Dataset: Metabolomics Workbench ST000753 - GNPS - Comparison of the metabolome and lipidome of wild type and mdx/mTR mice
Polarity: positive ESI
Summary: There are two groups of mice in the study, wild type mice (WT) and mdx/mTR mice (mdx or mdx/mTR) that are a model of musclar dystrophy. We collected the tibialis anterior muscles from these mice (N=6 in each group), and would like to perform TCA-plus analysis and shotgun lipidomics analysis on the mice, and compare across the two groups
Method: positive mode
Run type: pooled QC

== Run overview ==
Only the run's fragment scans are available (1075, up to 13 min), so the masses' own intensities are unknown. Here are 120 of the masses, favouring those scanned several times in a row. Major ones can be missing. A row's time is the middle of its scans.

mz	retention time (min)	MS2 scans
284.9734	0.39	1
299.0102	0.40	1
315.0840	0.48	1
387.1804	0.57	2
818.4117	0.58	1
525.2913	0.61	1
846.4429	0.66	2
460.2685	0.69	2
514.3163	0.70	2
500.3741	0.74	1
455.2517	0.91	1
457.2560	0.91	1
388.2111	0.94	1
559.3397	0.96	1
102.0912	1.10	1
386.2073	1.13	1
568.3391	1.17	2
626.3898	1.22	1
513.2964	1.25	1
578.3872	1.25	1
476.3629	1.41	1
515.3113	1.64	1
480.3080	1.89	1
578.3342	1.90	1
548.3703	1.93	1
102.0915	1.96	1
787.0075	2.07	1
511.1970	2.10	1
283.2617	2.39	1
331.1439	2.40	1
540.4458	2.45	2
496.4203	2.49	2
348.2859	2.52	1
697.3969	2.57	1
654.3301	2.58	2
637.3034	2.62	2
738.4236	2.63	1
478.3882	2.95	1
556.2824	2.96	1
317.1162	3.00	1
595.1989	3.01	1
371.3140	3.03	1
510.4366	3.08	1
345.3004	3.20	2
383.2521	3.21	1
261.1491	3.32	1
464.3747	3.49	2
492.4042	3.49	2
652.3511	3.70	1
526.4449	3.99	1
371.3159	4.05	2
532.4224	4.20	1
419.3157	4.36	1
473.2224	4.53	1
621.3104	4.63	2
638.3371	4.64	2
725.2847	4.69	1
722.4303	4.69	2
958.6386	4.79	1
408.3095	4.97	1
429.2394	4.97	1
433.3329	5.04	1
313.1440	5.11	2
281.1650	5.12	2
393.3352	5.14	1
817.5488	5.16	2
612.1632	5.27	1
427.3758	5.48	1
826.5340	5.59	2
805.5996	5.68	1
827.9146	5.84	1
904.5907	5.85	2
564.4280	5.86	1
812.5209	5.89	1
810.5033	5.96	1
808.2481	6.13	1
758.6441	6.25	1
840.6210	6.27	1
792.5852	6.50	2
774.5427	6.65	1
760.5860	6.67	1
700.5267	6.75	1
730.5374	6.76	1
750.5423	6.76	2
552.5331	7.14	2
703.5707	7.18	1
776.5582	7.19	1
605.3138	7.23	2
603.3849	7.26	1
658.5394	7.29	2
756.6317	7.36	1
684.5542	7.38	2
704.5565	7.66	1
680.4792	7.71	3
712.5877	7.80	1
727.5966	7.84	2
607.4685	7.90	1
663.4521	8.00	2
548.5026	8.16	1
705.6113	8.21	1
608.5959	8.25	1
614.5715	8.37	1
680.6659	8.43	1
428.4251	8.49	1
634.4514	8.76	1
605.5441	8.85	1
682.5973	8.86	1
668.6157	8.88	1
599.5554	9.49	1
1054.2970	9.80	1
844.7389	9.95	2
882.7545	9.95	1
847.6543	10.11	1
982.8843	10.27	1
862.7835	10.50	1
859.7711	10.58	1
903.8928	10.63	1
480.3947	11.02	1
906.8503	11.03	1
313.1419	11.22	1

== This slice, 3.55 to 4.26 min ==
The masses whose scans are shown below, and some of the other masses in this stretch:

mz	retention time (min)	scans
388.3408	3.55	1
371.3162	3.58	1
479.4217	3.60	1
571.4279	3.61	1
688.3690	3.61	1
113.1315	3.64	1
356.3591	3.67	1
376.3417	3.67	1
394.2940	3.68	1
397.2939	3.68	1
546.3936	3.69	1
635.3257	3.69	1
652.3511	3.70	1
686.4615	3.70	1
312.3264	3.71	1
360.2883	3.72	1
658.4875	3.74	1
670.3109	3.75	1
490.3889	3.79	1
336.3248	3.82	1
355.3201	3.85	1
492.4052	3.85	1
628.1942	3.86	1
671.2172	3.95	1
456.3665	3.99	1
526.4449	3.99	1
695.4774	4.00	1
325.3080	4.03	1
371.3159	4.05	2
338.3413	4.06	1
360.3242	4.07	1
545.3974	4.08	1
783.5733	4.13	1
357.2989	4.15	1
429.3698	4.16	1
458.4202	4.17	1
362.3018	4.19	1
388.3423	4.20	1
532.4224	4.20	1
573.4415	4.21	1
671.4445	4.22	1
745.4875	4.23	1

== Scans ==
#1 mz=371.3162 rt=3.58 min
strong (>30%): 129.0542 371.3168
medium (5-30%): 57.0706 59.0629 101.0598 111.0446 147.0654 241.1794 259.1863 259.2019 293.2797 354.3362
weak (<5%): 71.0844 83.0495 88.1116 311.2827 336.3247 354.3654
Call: [M+H]+ of C22H42O4; best candidate, uncertain: Di(2-ethylhexyl) adipate, CCCCC(CC)COC(=O)CCCCC(=O)OCC(CC)CCCC. Likely class: Fatty Acyls.
Chance of each structure for C22H42O4 [M+H]+:
- Di(2-ethylhexyl) adipate, CCCCC(CC)COC(=O)CCCCC(=O)OCC(CC)CCCC (56%)
- Dioctyl adipate, CCCCCCCCOC(=O)CCCCC(=O)OCCCCCCCC (12%)
- bis(6-methylheptyl) hexanedioate, CC(C)CCCCCOC(=O)CCCCC(=O)OCCCCCC(C)C (4%)
- something else (28%)
Peak assignments:
- 57.0706: C4H9+
- 71.0844: C5H11+
- 83.0495: C5H7O+
- 101.0598: C5H9O2+
- 111.0446: C6H7O2+
- 129.0542: C6H9O3+
- 147.0654: C6H11O4+
- 241.1794: C14H25O3+
- 371.3168: C22H43O4+ precursor

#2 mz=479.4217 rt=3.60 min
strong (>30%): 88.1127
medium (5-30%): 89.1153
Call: Fragments with one fitting formula: 88.1127 C5H14N+. Tentative formulas, best first: C29H55N2O3+ 0.21.

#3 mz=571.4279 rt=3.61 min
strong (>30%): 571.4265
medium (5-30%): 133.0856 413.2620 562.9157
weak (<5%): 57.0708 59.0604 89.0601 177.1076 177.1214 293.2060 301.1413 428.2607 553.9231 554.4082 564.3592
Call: Fragments with one fitting formula: 89.0601 C4H9O2+, 59.0604 C2H7N2+.

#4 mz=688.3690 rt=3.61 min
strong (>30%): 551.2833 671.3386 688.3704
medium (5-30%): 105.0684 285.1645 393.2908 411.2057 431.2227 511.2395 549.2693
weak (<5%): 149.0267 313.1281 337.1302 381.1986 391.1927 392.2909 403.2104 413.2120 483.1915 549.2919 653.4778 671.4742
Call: Mass differences fit NH3 to 671.3386.

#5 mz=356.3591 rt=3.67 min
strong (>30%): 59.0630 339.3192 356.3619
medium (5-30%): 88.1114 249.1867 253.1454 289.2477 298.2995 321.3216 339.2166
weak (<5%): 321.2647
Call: Mass differences fit H2O + NH3 to 321.3216. Fragments with one fitting formula: 88.1114 C5H14N+.

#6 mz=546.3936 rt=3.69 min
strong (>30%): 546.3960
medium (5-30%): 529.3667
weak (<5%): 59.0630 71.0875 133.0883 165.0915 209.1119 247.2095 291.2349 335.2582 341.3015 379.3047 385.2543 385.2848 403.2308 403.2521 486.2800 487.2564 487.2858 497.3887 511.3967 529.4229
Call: Mass differences fit NH3 to 529.3667. Fragments with one fitting formula: 165.0915 C10H13O2+.

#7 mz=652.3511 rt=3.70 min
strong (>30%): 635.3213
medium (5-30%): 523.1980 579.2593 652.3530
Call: Best ion formula, uncertain: C34H56NO7P2+.
Peak assignments:
- 523.1980: C26H37O7P2+
- 579.2593: C30H45O7P2+ (loss of C4H11N)
- 635.3213: C34H53O7P2+ (loss of NH3)
- 652.3530: C34H56NO7P2+ precursor

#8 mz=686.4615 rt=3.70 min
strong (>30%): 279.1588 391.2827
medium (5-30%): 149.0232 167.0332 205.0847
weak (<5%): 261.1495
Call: Tentative formulas, best first: C40H64NO8+ 0.28.

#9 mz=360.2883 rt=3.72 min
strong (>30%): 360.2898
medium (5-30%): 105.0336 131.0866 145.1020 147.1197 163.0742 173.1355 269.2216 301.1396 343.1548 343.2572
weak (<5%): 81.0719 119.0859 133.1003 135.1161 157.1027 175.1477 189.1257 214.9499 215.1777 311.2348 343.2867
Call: Best ion formula, uncertain: C23H38NO2+. This scan alone may not settle the call.

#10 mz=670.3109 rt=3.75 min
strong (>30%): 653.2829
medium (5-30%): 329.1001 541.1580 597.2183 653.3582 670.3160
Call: Mass differences fit NH3 to 653.2829. Tentative formulas, best first: C38H44N3O8+ 0.40.

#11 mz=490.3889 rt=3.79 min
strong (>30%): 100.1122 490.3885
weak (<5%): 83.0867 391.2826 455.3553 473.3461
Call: C30H52NO4+; most likely C30H51NO4 as [M+H]+. No structure assigned.
Peak assignments:
- 100.1122: C6H14N+
- 391.2826: C24H39O4+ (loss of C6H13N)
- 490.3885: C30H52NO4+ precursor

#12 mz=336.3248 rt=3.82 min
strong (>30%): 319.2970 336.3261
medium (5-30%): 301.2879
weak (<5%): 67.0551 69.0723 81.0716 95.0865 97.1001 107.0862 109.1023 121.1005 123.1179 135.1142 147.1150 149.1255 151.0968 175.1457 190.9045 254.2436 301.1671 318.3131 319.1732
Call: Ion formula C22H42NO+; adduct and structure open. This scan alone may not settle the call.
Peak assignments:
- 97.1001: C7H13+
- 107.0862: C8H11+
- 121.1005: C9H13+
- 301.2879: C22H37+ (loss of H2O + NH3)
- 318.3131: C22H40N+ (loss of H2O)
- 319.2970: C22H39O+ (loss of NH3)
- 336.3261: C22H42NO+ precursor

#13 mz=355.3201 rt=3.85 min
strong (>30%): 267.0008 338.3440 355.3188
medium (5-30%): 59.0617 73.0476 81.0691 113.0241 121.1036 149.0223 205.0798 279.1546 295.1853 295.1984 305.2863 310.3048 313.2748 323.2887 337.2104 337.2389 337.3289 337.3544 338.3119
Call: Fragments with one fitting formula: 81.0691 C6H9+.

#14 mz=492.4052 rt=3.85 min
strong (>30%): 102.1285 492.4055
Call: Best ion formula, uncertain: C30H54NO4+.

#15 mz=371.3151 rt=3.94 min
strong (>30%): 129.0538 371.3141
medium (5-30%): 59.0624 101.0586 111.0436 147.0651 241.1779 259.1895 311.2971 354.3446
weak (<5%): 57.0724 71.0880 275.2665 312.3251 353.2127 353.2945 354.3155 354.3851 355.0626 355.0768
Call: [M+H]+ of C22H42O4; best candidate, uncertain: Di(2-ethylhexyl) adipate, CCCCC(CC)COC(=O)CCCCC(=O)OCC(CC)CCCC. Likely class: Fatty Acyls. This scan alone may not settle the call.
Chance of each structure for C22H42O4 [M+H]+:
- Di(2-ethylhexyl) adipate, CCCCC(CC)COC(=O)CCCCC(=O)OCC(CC)CCCC (65%)
- Dioctyl adipate, CCCCCCCCOC(=O)CCCCC(=O)OCCCCCCCC (9%)
- something else (26%)
Peak assignments:
- 101.0586: C5H9O2+
- 111.0436: C6H7O2+
- 129.0538: C6H9O3+
- 147.0651: C6H11O4+
- 241.1779: C14H25O3+
- 259.1895: C14H27O4+
- 371.3141: C22H43O4+ precursor

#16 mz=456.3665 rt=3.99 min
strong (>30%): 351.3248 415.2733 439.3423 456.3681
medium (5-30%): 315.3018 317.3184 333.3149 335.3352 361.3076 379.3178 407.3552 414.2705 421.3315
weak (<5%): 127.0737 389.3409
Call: C26H50NO5+; most likely C26H46O5 as [M+NH4]+. No structure assigned.
Chance of each structure for C26H46O5 [M+NH4]+:
- CCCCCCCCCCCCCCCCCC=C1CC(CO)(COC(C)=O)OC1=O (23%)
- something else (77%)
Peak assignments:
- 315.3018: C23H39+
- 317.3184: C23H41+
- 333.3149: C23H41O+
- 351.3248: C23H43O2+
- 361.3076: C24H41O2+
- 379.3178: C24H43O3+ (loss of C2H7NO2)
- 421.3315: C26H45O4+ (loss of H2O + NH3)
- 439.3423: C26H47O5+ (loss of NH3)
- 456.3681: C26H50NO5+ precursor

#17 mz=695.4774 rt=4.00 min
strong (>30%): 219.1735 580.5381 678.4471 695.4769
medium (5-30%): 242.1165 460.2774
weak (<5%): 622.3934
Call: Best ion formula, uncertain: C40H63N4O6+.
Peak assignments:
- 219.1735: C15H23O+
- 242.1165: C15H16NO2+
- 460.2774: C25H38N3O5+
- 678.4471: C40H60N3O6+ (loss of NH3)
- 695.4769: C40H63N4O6+ precursor

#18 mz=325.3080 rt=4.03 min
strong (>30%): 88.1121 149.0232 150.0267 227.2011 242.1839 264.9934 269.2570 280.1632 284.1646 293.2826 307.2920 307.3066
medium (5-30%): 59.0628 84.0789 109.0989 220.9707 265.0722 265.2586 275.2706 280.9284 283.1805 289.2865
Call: Mass differences fit CH4O to 293.2826, 2 H2O to 289.2865. Fragments with one fitting formula: 88.1121 C5H14N+.

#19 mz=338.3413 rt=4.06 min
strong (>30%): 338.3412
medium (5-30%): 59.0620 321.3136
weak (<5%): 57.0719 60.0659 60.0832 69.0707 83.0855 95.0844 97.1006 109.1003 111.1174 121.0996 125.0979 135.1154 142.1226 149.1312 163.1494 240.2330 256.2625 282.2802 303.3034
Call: Tentatively the lipid FA 22:1 amide (C22H43NO, [M+H]+).
Peak assignments:
- 83.0855: C6H11+
- 95.0844: C7H11+
- 97.1006: C7H13+
- 109.1003: C8H13+
- 111.1174: C8H15+
- 142.1226: C8H16NO+
- 149.1312: C11H17+
- 240.2330: C15H30NO+ (loss of C7H14)
- 256.2625: C16H34NO+ (loss of C6H10)
- 282.2802: C18H36NO+ (loss of C4H8)
- 303.3034: C22H39+ (loss of H2O + NH3)
- 321.3136: C22H41O+ (loss of NH3)
- 338.3412: C22H44NO+ precursor

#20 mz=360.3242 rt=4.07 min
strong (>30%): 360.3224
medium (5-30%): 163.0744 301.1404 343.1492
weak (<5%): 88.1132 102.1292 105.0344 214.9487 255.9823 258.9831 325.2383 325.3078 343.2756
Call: Comes out with scan 19, and the two masses fit one molecule, C22H43NO, as [M+H]+ there and [M+Na]+ here. So this ion is probably C22H43NNaO+.

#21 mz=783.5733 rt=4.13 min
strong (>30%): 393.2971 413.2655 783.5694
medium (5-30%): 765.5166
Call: C46H80NaO8+; most likely C46H80O8 as [M+Na]+. No structure assigned.

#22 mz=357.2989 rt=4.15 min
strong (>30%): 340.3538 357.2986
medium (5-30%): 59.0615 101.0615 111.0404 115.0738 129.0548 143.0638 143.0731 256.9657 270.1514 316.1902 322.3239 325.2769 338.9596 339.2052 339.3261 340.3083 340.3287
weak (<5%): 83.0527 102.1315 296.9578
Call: Best ion formula, uncertain: C21H41O4+. This scan alone may not settle the call.

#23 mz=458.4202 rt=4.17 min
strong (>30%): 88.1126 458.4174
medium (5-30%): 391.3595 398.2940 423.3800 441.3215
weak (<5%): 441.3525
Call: Best ion formula, uncertain: C27H56NO4+. This scan alone may not settle the call.
Chance of each structure for C27H52O4 [M+NH4]+:
- heptacosanedioic acid, O=C(O)CCCCCCCCCCCCCCCCCCCCCCCCCC(=O)O (25%)
- 2-tridecanoyloxytetradecanoic acid, CCCCCCCCCCCCC(=O)OC(CCCCCCCCCCCC)C(=O)O (3%)
- something else (72%)
Peak assignments:
- 88.1126: C5H14N+
- 423.3800: C27H51O3+ (loss of H2O + NH3)
- 458.4174: C27H56NO4+ precursor

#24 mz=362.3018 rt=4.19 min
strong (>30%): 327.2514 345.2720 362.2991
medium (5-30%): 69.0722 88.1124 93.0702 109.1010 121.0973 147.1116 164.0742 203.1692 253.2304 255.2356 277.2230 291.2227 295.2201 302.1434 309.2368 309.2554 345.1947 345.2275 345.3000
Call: Tentative formulas, best first: C18H40N3O4+ 0.66. If C18H40N3O4+: fragment formulas: 345.2720 C18H37N2O4+, 147.1116 C6H15N2O2+, 121.0973 C4H13N2O2+, 109.1010 C8H13+, 93.0702 C7H9+, 88.1124 C5H14N+.

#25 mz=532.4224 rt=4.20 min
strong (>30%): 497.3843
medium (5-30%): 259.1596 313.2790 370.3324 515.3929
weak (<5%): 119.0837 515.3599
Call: Mass differences fit NH3 to 515.3929, H2O + NH3 to 497.3843.

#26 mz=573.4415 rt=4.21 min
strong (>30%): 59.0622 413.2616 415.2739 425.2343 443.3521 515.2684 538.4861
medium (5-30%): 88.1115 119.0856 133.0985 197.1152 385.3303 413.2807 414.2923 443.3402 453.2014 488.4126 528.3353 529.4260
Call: Fragments with one fitting formula: 119.0856 C9H11+, 88.1115 C5H14N+.

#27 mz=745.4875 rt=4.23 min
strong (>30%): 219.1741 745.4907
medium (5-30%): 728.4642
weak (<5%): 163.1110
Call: [M+NH4]+ of C44H61N3O6; best candidate, uncertain: CC(C)(C)c1cc(Cn2c(=O)n(Cc3cc(C(C)(C)C)c(O)c(C(C)(C)C)c3)c(=O)n(Cc3cc(C(C)(C)C)c(O)c(C(C)(C)C)c3)c2=O)ccc1O. Likely class: Benzene and substituted derivatives.
Chance of each structure for C44H61N3O6 [M+NH4]+:
- CC(C)(C)c1cc(Cn2c(=O)n(Cc3cc(C(C)(C)C)c(O)c(C(C)(C)C)c3)c(=O)n(Cc3cc(C(C)(C)C)c(O)c(C(C)(C)C)c3)c2=O)ccc1O (67%)
- something else (33%)
Peak assignments:
- 163.1110: C11H15O+
- 219.1741: C15H23O+
- 728.4642: C44H62N3O6+ (loss of NH3)
- 745.4907: C44H65N4O6+ precursor

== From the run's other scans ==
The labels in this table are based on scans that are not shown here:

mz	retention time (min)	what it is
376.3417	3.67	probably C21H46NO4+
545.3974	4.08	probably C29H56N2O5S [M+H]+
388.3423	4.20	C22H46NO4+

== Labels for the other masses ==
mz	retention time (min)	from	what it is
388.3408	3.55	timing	probably [M+NH4]+ of the molecule that gives 371.3162 (tentatively Di(2-ethylhexyl) adipate), usually a lab contaminant
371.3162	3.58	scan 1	tentatively Di(2-ethylhexyl) adipate, C22H42O4 [M+H]+, usually a lab contaminant
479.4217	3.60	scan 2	no label
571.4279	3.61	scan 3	no label
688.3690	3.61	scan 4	no label
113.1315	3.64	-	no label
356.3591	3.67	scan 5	no label
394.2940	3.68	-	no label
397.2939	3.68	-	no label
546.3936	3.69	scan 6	no label
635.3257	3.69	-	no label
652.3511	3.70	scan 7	tentatively C34H56NO7P2+
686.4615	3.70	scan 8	no label
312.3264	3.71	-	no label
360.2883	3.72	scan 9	tentatively C23H38NO2+
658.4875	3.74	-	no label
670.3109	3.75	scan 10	no label
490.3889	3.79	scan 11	probably C30H51NO4 [M+H]+
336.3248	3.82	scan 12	probably C22H42NO+
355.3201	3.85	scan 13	no label
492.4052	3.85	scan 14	tentatively C30H54NO4+
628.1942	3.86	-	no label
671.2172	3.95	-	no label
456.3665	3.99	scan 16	probably C26H46O5 [M+NH4]+
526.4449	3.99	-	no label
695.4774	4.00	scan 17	tentatively C40H63N4O6+
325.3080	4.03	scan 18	no label
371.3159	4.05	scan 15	tentatively Di(2-ethylhexyl) adipate, C22H42O4 [M+H]+, usually a lab contaminant
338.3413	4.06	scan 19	tentatively FA 22:1 amide, C22H43NO [M+H]+, usually a lab contaminant
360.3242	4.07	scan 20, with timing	probably [M+Na]+ of the molecule that gives 338.3413 (tentatively FA 22:1 amide), usually a lab contaminant
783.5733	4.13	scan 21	probably C46H80O8 [M+Na]+
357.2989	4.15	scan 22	tentatively C21H41O4+
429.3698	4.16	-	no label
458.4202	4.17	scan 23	tentatively C27H56NO4+
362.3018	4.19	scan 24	no label
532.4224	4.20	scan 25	no label
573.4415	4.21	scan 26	no label
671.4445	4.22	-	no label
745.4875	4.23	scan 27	tentatively CC(C)(C)c1cc(Cn2c(=O)n(Cc3cc(C(C)(C)C)c(O)c(C(C)(C)C)c3)c(=O)n(Cc3cc(C(C)(C)C)c(O)c(C(C)(C)C)c3)c2=O)ccc1O, C44H61N3O6 [M+NH4]+, usually a lab contaminant

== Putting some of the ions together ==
- At 3.58 min, 2 masses probably come from one molecule, tentatively Di(2-ethylhexyl) adipate (C22H42O4), usually a lab contaminant: 371.3162 [M+H]+ and 388.3408 [M+NH4]+.
- At 4.06 min, 2 masses probably come from one molecule, tentatively FA 22:1 amide (C22H43NO), usually a lab contaminant: 338.3413 [M+H]+ and 360.3242 [M+Na]+.